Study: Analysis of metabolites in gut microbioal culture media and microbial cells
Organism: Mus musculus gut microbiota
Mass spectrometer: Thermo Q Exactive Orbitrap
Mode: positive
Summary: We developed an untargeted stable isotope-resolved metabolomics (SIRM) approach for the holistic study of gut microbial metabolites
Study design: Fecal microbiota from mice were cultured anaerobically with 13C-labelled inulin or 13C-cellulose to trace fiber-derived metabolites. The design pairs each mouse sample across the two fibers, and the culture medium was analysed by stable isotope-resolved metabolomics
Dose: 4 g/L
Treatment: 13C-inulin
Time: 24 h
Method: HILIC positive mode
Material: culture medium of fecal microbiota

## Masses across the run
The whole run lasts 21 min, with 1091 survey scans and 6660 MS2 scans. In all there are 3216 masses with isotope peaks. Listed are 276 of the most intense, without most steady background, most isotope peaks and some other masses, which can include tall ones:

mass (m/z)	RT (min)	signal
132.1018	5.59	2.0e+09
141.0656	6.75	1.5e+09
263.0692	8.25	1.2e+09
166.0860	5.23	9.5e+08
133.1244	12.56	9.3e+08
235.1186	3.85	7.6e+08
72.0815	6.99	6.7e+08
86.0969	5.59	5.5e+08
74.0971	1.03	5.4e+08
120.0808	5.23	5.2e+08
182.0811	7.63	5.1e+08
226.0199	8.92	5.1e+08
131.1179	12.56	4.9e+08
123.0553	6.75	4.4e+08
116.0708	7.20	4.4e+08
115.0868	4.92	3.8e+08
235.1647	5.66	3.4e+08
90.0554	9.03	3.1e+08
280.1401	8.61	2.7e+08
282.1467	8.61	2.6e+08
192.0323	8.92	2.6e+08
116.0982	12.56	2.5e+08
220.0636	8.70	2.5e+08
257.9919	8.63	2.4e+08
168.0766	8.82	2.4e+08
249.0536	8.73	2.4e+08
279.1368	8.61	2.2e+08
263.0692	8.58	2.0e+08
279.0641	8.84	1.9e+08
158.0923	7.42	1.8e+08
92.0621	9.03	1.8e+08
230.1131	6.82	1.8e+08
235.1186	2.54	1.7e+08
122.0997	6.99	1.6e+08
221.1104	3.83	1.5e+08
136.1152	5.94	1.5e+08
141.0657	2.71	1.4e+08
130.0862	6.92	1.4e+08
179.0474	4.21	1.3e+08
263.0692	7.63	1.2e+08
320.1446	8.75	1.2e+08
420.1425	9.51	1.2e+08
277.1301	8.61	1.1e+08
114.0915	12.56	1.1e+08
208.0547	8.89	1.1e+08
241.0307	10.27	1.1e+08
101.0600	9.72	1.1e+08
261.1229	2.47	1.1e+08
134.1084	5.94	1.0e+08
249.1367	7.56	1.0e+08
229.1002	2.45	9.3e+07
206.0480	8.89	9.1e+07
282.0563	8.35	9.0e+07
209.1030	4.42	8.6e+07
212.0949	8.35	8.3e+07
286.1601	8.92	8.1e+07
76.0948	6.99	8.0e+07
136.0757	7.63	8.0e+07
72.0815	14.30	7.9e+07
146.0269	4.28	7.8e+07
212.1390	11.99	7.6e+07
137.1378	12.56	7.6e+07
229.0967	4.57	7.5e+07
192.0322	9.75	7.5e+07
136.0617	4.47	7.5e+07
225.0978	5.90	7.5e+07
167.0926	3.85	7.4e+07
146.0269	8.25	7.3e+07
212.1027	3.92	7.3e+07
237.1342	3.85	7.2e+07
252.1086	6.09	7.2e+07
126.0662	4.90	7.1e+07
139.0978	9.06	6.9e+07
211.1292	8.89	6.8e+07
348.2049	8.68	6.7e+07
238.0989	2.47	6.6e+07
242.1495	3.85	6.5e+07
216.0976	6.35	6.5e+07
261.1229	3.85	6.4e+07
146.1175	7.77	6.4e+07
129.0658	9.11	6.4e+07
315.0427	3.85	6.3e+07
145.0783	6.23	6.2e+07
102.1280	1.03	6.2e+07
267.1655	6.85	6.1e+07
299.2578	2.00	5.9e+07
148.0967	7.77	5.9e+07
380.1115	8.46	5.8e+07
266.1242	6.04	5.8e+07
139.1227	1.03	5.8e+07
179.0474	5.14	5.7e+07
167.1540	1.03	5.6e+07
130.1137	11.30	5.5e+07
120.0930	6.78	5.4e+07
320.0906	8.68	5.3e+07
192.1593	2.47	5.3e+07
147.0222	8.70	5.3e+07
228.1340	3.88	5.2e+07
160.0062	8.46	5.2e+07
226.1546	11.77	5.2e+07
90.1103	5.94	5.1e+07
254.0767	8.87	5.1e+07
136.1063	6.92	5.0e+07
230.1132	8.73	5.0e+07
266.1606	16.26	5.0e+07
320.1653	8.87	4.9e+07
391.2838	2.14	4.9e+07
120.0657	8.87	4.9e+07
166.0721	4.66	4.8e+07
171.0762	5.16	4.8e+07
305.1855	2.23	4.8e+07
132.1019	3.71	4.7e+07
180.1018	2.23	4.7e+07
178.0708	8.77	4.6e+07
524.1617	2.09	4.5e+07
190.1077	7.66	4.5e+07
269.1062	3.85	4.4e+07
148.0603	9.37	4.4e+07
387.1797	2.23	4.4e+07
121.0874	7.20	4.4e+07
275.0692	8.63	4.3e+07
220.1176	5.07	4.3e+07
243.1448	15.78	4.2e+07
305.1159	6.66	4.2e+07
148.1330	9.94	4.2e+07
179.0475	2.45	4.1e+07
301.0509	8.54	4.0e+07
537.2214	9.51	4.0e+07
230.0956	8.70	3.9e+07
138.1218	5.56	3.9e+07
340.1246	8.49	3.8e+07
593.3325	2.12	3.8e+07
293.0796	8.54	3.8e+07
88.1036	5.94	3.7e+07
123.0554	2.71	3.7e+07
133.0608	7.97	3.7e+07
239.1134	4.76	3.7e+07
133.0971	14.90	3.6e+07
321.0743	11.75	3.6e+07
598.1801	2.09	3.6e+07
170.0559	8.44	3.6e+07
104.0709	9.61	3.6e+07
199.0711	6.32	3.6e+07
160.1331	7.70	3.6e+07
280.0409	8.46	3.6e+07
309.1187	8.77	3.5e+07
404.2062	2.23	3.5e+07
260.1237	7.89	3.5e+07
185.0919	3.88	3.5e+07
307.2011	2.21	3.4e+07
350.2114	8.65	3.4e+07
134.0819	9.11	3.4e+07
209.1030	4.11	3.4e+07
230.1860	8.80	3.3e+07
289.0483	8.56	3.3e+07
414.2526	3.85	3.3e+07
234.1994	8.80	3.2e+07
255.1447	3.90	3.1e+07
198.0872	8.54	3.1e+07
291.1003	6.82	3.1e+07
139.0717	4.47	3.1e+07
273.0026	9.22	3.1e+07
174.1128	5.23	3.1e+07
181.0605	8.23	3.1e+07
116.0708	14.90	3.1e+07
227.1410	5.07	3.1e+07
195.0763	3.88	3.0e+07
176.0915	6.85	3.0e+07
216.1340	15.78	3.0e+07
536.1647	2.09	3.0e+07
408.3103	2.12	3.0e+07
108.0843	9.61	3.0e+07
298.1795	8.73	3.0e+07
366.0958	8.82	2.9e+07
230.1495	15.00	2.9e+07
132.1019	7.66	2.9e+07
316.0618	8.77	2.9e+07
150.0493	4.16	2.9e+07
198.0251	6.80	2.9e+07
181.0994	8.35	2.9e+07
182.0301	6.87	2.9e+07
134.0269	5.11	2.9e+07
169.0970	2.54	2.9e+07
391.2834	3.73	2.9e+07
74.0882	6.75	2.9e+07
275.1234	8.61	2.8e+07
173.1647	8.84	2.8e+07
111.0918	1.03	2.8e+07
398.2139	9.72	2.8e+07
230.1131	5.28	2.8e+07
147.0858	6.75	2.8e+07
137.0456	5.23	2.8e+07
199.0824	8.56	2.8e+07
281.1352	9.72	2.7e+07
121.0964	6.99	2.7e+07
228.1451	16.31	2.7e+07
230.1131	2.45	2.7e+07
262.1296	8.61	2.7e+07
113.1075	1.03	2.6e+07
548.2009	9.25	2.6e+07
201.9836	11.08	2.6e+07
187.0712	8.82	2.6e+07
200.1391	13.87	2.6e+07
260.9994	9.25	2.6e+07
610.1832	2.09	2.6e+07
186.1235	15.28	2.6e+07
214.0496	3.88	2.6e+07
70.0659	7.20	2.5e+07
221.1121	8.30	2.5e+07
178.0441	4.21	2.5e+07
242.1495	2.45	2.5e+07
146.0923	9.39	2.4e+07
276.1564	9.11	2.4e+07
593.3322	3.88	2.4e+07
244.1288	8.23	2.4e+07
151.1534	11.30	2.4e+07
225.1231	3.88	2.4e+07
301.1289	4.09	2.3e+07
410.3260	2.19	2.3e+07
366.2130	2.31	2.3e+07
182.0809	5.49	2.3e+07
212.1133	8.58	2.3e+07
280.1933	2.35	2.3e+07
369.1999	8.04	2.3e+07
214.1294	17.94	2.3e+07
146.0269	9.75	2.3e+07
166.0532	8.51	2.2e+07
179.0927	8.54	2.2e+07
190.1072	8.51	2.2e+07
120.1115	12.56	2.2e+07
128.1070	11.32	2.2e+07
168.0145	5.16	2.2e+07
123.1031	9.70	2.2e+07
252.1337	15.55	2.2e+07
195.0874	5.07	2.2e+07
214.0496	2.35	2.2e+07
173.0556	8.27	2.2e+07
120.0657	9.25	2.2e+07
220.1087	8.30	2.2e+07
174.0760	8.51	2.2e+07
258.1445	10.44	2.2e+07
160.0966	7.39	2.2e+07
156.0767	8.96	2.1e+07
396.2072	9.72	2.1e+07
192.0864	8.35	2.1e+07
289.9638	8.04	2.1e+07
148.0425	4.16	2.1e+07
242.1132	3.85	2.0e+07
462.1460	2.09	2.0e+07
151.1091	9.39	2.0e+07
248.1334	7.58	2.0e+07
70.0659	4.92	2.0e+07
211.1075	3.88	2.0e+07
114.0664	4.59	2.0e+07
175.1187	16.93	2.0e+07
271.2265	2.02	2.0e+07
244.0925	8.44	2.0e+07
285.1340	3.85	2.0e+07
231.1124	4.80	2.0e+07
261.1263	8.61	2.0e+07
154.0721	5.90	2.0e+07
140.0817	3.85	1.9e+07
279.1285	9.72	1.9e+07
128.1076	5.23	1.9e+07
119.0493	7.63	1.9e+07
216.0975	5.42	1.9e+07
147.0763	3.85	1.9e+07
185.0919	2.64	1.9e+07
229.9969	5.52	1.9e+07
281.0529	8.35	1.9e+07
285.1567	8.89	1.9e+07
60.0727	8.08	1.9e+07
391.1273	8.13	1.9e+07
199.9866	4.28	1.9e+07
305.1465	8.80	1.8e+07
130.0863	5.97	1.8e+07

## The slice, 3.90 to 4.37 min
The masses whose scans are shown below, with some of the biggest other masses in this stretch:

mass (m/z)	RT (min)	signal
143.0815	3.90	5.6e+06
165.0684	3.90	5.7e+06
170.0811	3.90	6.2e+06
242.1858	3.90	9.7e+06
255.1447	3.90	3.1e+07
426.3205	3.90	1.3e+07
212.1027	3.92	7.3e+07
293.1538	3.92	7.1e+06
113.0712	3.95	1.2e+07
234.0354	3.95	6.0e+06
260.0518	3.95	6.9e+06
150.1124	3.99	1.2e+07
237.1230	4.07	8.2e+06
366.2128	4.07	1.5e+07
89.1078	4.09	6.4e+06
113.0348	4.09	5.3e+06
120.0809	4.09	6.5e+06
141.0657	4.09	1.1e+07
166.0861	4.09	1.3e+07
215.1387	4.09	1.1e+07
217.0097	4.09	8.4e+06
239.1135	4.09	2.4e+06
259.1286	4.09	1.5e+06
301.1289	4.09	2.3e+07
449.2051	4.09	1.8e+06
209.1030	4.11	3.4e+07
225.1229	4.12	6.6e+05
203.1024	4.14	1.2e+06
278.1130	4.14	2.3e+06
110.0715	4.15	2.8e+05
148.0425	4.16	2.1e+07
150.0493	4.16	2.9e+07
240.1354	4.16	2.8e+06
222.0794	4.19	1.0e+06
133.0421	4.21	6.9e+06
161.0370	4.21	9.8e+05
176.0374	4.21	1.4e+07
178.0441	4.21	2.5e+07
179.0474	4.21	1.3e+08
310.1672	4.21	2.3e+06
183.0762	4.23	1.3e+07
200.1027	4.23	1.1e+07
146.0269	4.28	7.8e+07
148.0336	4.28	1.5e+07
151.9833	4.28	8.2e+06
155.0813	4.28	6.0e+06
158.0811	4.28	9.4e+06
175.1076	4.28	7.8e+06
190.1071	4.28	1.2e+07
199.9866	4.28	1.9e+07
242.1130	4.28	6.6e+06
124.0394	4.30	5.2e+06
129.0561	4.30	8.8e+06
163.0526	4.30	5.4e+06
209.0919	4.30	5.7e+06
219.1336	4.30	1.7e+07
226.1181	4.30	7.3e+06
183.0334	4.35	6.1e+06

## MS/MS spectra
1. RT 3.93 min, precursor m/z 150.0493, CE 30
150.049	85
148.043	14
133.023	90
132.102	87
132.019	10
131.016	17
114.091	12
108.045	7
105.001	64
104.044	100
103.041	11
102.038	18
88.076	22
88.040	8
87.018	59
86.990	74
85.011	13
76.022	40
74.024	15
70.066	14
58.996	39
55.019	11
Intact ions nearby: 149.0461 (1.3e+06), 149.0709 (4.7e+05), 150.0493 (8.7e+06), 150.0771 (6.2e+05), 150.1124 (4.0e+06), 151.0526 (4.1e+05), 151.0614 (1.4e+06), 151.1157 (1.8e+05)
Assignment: Tentative composition C5H10NO2S+. The selected precursor is its M+2 isotope peak.

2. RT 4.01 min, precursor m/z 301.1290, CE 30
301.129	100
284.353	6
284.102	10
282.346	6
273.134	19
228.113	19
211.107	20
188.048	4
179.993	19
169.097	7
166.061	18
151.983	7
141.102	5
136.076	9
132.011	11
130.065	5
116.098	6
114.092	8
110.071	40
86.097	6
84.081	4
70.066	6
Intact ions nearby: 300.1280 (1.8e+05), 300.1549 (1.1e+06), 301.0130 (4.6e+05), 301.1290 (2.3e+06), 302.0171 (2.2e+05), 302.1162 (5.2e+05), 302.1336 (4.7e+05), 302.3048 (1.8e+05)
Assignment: The ion is C15H17N4O3+. Class: Carboxylic acids and derivatives. This scan alone may not settle the call.
Candidates for C15H18N4O4 [M+H-H2O]+, with the chance of each: 0.19 YH dipeptide, NC(Cc1ccc(O)cc1)C(=O)NC(Cc1cnc[nH]1)C(=O)O | 0.04 histidyltyrosine, NC(Cc1cnc[nH]1)C(=O)NC(Cc1ccc(O)cc1)C(=O)O | 0.77 not listed
Peak assignments: 70.066 = C4H8N+ | 84.081 = C5H10N+ | 86.097 = C5H12N+ | 110.071 = C5H8N3+ | 114.092 = C6H12NO+ | 130.065 = C9H8N+ | 136.076 = C8H10NO+ | 141.102 = C7H13N2O+ | 166.061 = C7H8N3O2+ | 169.097 = C8H13N2O2+ | 188.048 = C11H8O3+• | 228.113 = C13H14N3O+ (C2H3NO2 lost) | 273.134 = C14H17N4O2+ (CO lost) | 284.102 = C15H14N3O3+ (NH3 lost) | 301.129 = precursor

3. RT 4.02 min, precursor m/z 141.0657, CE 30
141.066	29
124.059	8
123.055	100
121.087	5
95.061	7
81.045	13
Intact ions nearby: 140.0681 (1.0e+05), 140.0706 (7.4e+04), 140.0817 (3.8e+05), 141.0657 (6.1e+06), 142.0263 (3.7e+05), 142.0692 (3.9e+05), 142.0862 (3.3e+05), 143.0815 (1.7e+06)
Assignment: Tentatively imidazole propionate, O=C(O)CCc1c[nH]cn1 (C6H8N2O2, [M+H]+). Class: Azoles.
Candidates for C6H8N2O2 [M+H]+, with the chance of each: 0.52 imidazole propionate, O=C(O)CCc1c[nH]cn1 | 0.05 2-(1,2-dihydropyrazin-2-yl)acetic acid, O=C(O)CC1C=NC=CN1 | 0.43 not listed
Peak assignments: 81.045 = C4H5N2+ (C2H4O2 lost) | 95.061 = C5H7N2+ (CH2O2 lost) | 123.055 = C6H7N2O+ (H2O lost) | 141.066 = precursor

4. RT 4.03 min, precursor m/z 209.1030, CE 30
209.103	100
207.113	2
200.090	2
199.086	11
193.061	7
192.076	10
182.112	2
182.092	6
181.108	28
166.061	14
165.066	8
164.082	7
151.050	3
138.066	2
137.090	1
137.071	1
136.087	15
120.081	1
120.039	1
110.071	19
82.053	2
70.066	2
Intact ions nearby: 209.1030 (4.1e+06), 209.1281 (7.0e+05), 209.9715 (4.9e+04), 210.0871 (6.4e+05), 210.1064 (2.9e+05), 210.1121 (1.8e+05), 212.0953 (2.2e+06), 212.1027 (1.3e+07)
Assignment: The ion is C9H13N4O2+. Class: Carboxylic acids and derivatives.
Peak assignments: 70.066 = C4H8N+ | 110.071 = C5H8N3+ (C4H5NO2 lost) | 120.081 = C8H10N+ (CH3N3O2 lost) | 136.087 = C7H10N3+ (C2H3NO2 lost) | 137.071 = C7H9N2O+ (C2H4N2O lost) | 138.066 = C6H8N3O+ (C3H5NO lost) | 151.050 = C7H7N2O2+ (C2H6N2 lost) | 164.082 = C8H10N3O+ (CH3NO lost) | 165.066 = C8H9N2O2+ (CH4N2 lost) | 166.061 = C7H8N3O2+ (C2H5N lost) | 181.108 = C8H13N4O+ (CO lost) | 182.092 = C8H12N3O2+ (HCN lost) | 192.076 = C9H10N3O2+ (NH3 lost) | 209.103 = precursor

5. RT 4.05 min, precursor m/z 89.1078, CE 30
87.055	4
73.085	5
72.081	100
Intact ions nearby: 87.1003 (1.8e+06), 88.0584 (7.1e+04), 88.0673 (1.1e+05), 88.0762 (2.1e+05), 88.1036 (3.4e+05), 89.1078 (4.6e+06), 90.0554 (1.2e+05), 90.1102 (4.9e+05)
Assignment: Likely formula C4H12N2 ([M+H]+, ion C4H13N2+). Class: Organonitrogen compounds.
Candidates for C4H12N2 [M+H]+, with the chance of each: 0.11 Putrescine, NCCCCN | 0.05 1,1-Dimethylethylenediamine, CN(C)CCN | 0.03 N-Ethylethylenediamine, CCNCCN | 0.81 not listed
Peak assignments: 72.081 = C4H10N+ (NH3 lost)

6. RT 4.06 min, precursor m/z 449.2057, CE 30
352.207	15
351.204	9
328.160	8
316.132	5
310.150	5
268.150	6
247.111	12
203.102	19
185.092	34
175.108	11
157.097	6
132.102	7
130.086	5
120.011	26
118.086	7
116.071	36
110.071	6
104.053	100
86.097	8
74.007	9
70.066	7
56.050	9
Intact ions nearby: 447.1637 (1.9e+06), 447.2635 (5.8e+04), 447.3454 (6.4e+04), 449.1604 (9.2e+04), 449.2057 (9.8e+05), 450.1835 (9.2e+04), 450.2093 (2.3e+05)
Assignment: [M+H]+ of C18H32N4O7S; a weak lead is CSCCC(NC(=O)C(NC(=O)C(N)C(C)O)C(C)O)C(=O)N1CCCC1C(=O)O or something close to it. Class: Carboxylic acids and derivatives.
Peak assignments: 56.050 = C3H6N+ | 70.066 = C4H8N+ | 74.007 = C2H4NS+ | 86.097 = C5H12N+ | 104.053 = C4H10NS+ | 110.071 = C5H8N3+ | 116.071 = C5H10NO2+ | 118.086 = C5H12NO2+ | 120.011 = C3H6NO2S+ | 130.086 = C6H12NO2+ | 132.102 = C6H14NO2+ | 157.097 = C7H13N2O2+ | 175.108 = C7H15N2O3+ | 185.092 = C8H13N2O3+ | 203.102 = C8H15N2O4+ | 247.111 = C10H19N2O3S+ | 268.150 = C9H22N3O6+ | 316.132 = C13H22N3O4S+ | 351.204 = C17H27N4O4+ | 352.207 = C14H30N3O7+ (C4H3NS lost)

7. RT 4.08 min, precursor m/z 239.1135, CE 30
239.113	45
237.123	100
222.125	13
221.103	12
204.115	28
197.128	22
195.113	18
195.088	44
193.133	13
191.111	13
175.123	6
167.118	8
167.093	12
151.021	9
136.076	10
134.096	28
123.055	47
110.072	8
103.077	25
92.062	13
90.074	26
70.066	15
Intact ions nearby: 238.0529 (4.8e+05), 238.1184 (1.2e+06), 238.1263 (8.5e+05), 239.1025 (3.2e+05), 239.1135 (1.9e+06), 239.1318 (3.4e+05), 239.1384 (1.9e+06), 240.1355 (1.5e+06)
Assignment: Tentative composition C10H15N4O3+. This spectrum alone may not be enough to confirm it. The spectrum may be mixed.

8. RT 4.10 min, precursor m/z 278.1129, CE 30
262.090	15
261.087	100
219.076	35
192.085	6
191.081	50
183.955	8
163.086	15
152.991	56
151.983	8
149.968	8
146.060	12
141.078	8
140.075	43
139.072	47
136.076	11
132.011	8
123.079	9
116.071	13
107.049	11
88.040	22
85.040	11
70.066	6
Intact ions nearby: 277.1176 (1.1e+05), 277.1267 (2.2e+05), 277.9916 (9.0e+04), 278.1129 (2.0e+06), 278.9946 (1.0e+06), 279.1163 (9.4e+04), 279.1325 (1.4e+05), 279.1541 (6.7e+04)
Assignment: Likely formula C13H15N3O4 ([M+H]+, ion C13H16N3O4+). Class: Carboxylic acids and derivatives. This scan alone may not settle the call.
Candidates for C13H15N3O4 [M+H]+, with the chance of each: 0.15 NC(=O)CC1NC(=O)C(Cc2ccc(O)cc2)NC1=O (in silico) | 0.85 not listed
Peak assignments: 70.066 = C4H8N+ | 85.040 = C3H5N2O+ | 88.040 = C3H6NO2+ | 107.049 = C7H7O+ | 116.071 = C5H10NO2+ | 136.076 = C8H10NO+ | 139.072 = C3H11N2O4+ | 146.060 = C9H8NO+ | 163.086 = C9H11N2O+ | 191.081 = C10H11N2O2+ (C3H5NO2 lost) | 219.076 = C11H11N2O3+ (C2H5NO lost) | 261.087 = C13H13N2O4+ (NH3 lost)

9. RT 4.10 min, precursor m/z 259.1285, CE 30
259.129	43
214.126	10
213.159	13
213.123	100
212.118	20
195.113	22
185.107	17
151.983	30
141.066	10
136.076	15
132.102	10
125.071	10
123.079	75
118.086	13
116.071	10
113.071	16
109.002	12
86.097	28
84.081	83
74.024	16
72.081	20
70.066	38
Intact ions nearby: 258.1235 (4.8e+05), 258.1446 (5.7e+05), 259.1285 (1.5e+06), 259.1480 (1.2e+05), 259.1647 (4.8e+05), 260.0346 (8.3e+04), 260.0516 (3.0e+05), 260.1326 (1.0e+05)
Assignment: The ion is C11H19N2O5+. Class: Carboxylic acids and derivatives.
Peak assignments: 70.066 = C4H8N+ | 72.081 = C4H10N+ | 74.024 = C2H4NO2+ | 84.081 = C5H10N+ | 86.097 = C5H12N+ | 113.071 = C5H9N2O+ | 116.071 = C5H10NO2+ | 118.086 = C5H12NO2+ | 125.071 = C6H9N2O+ | 132.102 = C6H14NO2+ | 136.076 = C8H10NO+ | 141.066 = C6H9N2O2+ | 195.113 = C10H15N2O2+ (CH2O2 + H2O lost) | 213.123 = C10H17N2O3+ (CH2O2 lost) | 259.129 = precursor

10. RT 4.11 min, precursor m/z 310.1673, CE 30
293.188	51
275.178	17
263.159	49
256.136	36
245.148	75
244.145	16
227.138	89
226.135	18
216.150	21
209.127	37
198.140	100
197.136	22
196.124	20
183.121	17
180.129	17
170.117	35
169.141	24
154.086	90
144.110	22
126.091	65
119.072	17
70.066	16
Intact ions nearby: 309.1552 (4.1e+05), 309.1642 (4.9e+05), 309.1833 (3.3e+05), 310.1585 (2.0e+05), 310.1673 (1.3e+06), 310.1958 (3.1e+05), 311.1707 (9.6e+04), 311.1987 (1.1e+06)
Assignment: Losses from the precursor: 3 H2O to 256.136. By mass alone: 126.091 C7H12NO+, 70.066 C4H8N+. Possible markers: 70.066 (proline immonium).

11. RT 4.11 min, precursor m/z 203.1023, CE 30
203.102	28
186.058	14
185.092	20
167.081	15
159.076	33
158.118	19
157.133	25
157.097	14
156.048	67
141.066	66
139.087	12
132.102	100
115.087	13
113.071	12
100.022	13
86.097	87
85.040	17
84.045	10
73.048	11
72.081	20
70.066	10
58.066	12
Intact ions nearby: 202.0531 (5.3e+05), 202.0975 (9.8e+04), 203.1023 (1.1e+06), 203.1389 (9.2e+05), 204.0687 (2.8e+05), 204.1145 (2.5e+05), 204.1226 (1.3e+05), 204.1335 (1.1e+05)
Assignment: The ion is C8H15N2O4+.
Candidates for C8H14N2O4 [M+H]+, with the chance of each: 0.07 3,6-bis[(1R)-1-hydroxyethyl]piperazine-2,5-dione, CC(O)C1NC(=O)C(C(C)O)NC1=O | 0.03 3,6-bis(2-hydroxyethyl)piperazine-2,5-dione, O=C1NC(CCO)C(=O)NC1CCO | 0.90 not listed
Peak assignments: 58.066 = C3H8N+ | 70.066 = C4H8N+ | 72.081 = C4H10N+ | 84.045 = C4H6NO+ | 85.040 = C3H5N2O+ | 86.097 = C5H12N+ | 113.071 = C5H9N2O+ (C3H6O3 lost) | 115.087 = C5H11N2O+ (C3H4O3 lost) | 132.102 = C6H14NO2+ (C2HNO2 lost) | 139.087 = C7H11N2O+ (CH2O2 + H2O lost) | 141.066 = C6H9N2O2+ (C2H6O2 lost) | 157.097 = C7H13N2O2+ (CH2O2 lost) | 159.076 = C6H11N2O3+ (C2H4O lost) | 167.081 = C8H11N2O2+ (2 H2O lost) | 185.092 = C8H13N2O3+ (H2O lost) | 203.102 = precursor

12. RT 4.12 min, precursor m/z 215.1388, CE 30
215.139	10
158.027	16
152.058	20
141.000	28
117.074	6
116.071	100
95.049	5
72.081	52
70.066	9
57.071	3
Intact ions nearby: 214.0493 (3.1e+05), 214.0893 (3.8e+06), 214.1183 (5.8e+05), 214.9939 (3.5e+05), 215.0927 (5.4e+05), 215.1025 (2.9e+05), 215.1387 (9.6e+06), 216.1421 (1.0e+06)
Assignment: Likely formula C10H18N2O3 ([M+H]+, ion C10H19N2O3+). Class: Carboxylic acids and derivatives.
Peak assignments: 70.066 = C4H8N+ | 72.081 = C4H10N+ | 95.049 = C6H7O+ | 116.071 = C5H10NO2+ (C5H9NO lost) | 215.139 = precursor

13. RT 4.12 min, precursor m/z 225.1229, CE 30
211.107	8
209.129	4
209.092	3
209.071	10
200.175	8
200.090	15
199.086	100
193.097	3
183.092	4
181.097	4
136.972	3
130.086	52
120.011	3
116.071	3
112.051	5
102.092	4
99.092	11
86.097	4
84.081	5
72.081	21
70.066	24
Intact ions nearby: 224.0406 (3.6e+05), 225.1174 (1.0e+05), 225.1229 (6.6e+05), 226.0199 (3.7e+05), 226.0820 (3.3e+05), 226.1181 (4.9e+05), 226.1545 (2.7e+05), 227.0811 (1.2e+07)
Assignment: The ion is C11H17N2O3+. This scan alone may not settle the call. Much of the strong signal is not assigned to this ion.

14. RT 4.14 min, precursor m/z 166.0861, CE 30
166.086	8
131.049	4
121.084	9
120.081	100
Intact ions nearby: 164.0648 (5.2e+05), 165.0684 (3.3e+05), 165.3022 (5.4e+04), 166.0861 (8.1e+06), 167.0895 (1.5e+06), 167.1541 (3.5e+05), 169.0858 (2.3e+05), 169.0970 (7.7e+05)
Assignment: [M+H]+ of Phenylalanine (C9H11NO2); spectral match. NC(Cc1ccccc1)C(=O)O. (Carboxylic acids and derivatives).
Peak assignments: 120.081 = C8H10N+ (CH2O2 lost) | 131.049 = C9H7O+ (H2O + NH3 lost) | 166.086 = precursor

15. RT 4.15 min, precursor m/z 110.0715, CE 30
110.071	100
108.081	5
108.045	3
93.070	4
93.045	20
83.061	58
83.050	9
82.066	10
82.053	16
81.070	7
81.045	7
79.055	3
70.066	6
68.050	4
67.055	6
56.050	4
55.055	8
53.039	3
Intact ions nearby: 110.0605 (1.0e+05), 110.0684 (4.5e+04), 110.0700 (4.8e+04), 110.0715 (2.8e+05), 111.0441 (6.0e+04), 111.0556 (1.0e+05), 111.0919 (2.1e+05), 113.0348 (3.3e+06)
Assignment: The ion is C5H8N3+. May be an in-source fragment.
Peak assignments: 53.039 = C4H5+ (CH3N3 lost) | 55.055 = C4H7+ (CHN3 lost) | 56.050 = C3H6N+ (C2H2N2 lost) | 68.050 = C4H6N+ (CH2N2 lost) | 70.066 = C4H8N+ (CN2 lost) | 81.045 = C4H5N2+ (CH3N lost) | 83.061 = C4H7N2+ (HCN lost) | 93.045 = C5H5N2+ (NH3 lost) | 110.071 = precursor

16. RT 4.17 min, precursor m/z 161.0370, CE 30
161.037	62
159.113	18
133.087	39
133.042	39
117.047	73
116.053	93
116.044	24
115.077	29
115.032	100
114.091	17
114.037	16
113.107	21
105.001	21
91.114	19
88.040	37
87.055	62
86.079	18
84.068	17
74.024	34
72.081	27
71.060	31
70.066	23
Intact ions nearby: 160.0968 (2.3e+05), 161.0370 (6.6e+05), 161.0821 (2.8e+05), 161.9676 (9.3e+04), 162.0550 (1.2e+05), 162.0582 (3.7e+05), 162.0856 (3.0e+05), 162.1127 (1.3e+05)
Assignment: Losses from the precursor: CO to 133.042, CO2 to 117.047, CH2O2 to 115.032. By mass alone: 88.040 C3H6NO2+, 87.055 C3H7N2O+, 74.024 C2H4NO2+, 71.060 C3H7N2+, 70.066 C4H8N+. Possible markers: 70.066 (proline immonium).

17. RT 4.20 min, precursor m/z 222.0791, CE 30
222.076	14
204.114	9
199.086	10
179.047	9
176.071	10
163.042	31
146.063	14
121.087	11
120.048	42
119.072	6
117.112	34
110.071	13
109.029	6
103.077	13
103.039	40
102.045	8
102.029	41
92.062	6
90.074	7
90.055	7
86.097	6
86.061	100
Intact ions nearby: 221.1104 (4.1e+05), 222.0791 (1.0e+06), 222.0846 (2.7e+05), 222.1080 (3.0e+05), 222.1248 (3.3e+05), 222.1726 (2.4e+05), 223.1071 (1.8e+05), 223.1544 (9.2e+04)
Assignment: Tentative composition C8H16NO4S+. The spectrum may be mixed.
Peak assignments: 86.061 = C4H8NO+ | 86.097 = C5H12N+ | 90.055 = C3H8NO2+ | 103.039 = C4H7O3+ | 109.029 = C6H5O2+ | 120.048 = C4H10NOS+ | 146.063 = C6H12NOS+ (C2H4O3 lost) | 163.042 = C6H11O3S+ (C2H5NO lost)

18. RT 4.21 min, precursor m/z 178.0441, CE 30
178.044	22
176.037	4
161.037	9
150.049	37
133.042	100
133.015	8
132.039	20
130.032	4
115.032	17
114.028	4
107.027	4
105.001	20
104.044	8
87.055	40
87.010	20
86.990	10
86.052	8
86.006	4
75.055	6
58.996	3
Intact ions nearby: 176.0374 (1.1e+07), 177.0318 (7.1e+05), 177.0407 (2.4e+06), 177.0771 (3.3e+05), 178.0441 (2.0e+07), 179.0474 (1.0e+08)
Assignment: The ion is C6H10NO3S+. The selected precursor is its M+2 isotope peak.

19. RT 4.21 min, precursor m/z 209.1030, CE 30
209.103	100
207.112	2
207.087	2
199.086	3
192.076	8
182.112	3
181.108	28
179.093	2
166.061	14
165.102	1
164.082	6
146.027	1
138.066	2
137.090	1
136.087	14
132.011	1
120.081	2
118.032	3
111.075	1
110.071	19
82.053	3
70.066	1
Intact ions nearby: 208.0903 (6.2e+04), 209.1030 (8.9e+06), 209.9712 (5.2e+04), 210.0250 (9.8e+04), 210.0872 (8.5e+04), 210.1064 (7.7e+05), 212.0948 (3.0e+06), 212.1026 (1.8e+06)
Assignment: The ion is C9H13N4O2+. Class: Carboxylic acids and derivatives.
Peak assignments: 70.066 = C4H8N+ | 110.071 = C5H8N3+ (C4H5NO2 lost) | 120.081 = C8H10N+ (CH3N3O2 lost) | 136.087 = C7H10N3+ (C2H3NO2 lost) | 138.066 = C6H8N3O+ (C3H5NO lost) | 164.082 = C8H10N3O+ (CH3NO lost) | 166.061 = C7H8N3O2+ (C2H5N lost) | 179.093 = C8H11N4O+ (CH2O lost) | 181.108 = C8H13N4O+ (CO lost) | 192.076 = C9H10N3O2+ (NH3 lost) | 209.103 = precursor

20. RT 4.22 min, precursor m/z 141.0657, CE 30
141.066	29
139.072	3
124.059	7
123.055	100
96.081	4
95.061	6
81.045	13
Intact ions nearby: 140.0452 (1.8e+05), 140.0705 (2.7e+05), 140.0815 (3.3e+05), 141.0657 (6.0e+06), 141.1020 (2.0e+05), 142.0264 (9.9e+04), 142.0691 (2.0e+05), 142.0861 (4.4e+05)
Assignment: The ion is C6H9N2O2+. Class: Azoles.
Peak assignments: 81.045 = C4H5N2+ (C2H4O2 lost) | 95.061 = C5H7N2+ (CH2O2 lost) | 123.055 = C6H7N2O+ (H2O lost) | 141.066 = precursor

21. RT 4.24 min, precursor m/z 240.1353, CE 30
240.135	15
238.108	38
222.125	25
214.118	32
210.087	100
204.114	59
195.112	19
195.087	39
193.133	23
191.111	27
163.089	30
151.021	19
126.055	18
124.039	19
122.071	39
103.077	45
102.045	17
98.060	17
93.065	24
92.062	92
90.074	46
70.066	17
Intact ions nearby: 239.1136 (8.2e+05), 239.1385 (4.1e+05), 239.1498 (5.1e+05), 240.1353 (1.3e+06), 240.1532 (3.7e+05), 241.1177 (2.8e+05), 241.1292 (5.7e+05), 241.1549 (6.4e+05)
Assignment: Losses from the precursor: H2O to 222.125, 2 H2O to 204.114. By mass alone: 126.055 C6H8NO2+, 124.039 C6H6NO2+, 122.071 C6H8N3+, 98.060 C5H8NO+, 70.066 C4H8N+. Possible markers: 70.066 (proline immonium).

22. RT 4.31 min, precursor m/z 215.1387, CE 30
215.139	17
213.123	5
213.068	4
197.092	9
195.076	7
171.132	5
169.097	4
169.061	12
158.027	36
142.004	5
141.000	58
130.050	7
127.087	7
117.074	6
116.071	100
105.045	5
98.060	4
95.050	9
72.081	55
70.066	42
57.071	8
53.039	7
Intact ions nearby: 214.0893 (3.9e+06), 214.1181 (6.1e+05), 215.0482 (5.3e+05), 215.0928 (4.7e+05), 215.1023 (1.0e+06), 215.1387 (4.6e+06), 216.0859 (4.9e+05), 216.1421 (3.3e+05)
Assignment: Likely formula C10H18N2O3 ([M+H]+, ion C10H19N2O3+). Class: Carboxylic acids and derivatives.
Peak assignments: 53.039 = C4H5+ | 57.071 = C4H9+ | 70.066 = C4H8N+ | 72.081 = C4H10N+ | 95.050 = C6H7O+ | 98.060 = C5H8NO+ | 105.045 = C6H5N2+ | 116.071 = C5H10NO2+ (C5H9NO lost) | 127.087 = C6H11N2O+ (C4H8O2 lost) | 130.050 = C5H8NO3+ (C5H11N lost) | 169.097 = C8H13N2O2+ (C2H6O lost) | 215.139 = precursor

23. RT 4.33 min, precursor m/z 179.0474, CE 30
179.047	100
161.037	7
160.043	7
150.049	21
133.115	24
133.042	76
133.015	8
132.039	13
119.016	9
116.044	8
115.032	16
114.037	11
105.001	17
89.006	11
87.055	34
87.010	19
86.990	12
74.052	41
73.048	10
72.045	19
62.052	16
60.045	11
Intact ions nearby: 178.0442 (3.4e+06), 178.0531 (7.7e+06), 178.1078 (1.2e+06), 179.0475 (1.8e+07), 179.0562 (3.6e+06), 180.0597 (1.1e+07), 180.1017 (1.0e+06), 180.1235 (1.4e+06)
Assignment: Losses from the precursor: CH2O2 to 133.042, CH2O2 + H2O to 115.032. By mass alone: 87.055 C3H7N2O+, 72.045 C3H6NO+.

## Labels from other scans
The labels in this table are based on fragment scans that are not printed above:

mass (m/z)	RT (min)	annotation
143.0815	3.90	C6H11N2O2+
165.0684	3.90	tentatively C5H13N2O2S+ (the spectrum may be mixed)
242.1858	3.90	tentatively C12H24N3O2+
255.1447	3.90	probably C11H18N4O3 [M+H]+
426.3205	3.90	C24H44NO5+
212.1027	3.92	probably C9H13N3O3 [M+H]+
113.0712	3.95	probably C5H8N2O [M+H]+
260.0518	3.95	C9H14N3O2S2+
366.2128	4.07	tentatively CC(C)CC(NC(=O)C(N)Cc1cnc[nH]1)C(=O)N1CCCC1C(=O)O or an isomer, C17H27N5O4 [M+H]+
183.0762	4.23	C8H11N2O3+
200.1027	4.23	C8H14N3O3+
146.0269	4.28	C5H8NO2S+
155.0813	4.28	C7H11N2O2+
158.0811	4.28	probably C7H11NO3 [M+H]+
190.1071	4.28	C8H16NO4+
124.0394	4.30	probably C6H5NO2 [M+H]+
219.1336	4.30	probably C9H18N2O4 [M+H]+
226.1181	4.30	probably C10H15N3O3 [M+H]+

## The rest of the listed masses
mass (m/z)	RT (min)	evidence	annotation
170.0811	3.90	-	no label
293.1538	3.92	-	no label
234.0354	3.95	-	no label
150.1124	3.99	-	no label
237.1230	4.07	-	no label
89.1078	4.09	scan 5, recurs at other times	probably C4H12N2 [M+H]+ (perhaps background, or a peak's tail)
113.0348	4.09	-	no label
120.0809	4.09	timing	probably an in-source fragment of the molecule that gives 166.0861 (putatively Phenylalanine)
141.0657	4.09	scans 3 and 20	tentatively imidazole propionate, C6H8N2O2 [M+H]+
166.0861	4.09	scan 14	putatively Phenylalanine, C9H11NO2 [M+H]+
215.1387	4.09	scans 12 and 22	probably C10H18N2O3 [M+H]+
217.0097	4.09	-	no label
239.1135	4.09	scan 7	tentatively C10H15N4O3+ (the spectrum may be mixed)
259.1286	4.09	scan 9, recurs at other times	C11H19N2O5+ (perhaps background, or a peak's tail)
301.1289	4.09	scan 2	probably C15H17N4O3+
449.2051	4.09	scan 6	tentatively CSCCC(NC(=O)C(NC(=O)C(N)C(C)O)C(C)O)C(=O)N1CCCC1C(=O)O or an isomer, C18H32N4O7S [M+H]+
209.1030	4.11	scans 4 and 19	C9H13N4O2+
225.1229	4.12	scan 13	probably C11H17N2O3+ (the spectrum may be mixed)
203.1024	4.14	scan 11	C8H15N2O4+
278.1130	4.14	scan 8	probably C13H15N3O4 [M+H]+
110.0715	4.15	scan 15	C5H8N3+
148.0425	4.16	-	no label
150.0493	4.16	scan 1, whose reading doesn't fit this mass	no label
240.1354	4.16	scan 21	no label
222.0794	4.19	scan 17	tentatively C8H16NO4S+ (the spectrum may be mixed)
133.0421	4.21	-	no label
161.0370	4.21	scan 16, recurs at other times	no label (perhaps background, or a peak's tail)
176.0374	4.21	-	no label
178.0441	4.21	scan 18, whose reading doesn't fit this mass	no label
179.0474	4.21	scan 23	no label
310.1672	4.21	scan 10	no label
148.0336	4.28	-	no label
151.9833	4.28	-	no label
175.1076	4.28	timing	probably [M+NH4]+ of the molecule that gives 158.0811 (C7H11NO3)
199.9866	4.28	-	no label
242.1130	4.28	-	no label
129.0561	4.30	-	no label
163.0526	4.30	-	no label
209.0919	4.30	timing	probably [M+H-NH3]+ of the molecule that gives 226.1181 (C10H15N3O3)
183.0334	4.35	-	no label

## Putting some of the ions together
- At 4.09 min, 2 masses probably come from one molecule, putatively Phenylalanine (C9H11NO2): 166.0861 [M+H]+ and 120.0809 fragment.
- At 4.28 min, 2 masses probably come from one molecule, C7H11NO3: 158.0811 [M+H]+ and 175.1076 [M+NH4]+.
- At 4.30 min, 2 masses probably come from one molecule, C10H15N3O3: 226.1181 [M+H]+ and 209.0919 [M+H-NH3]+.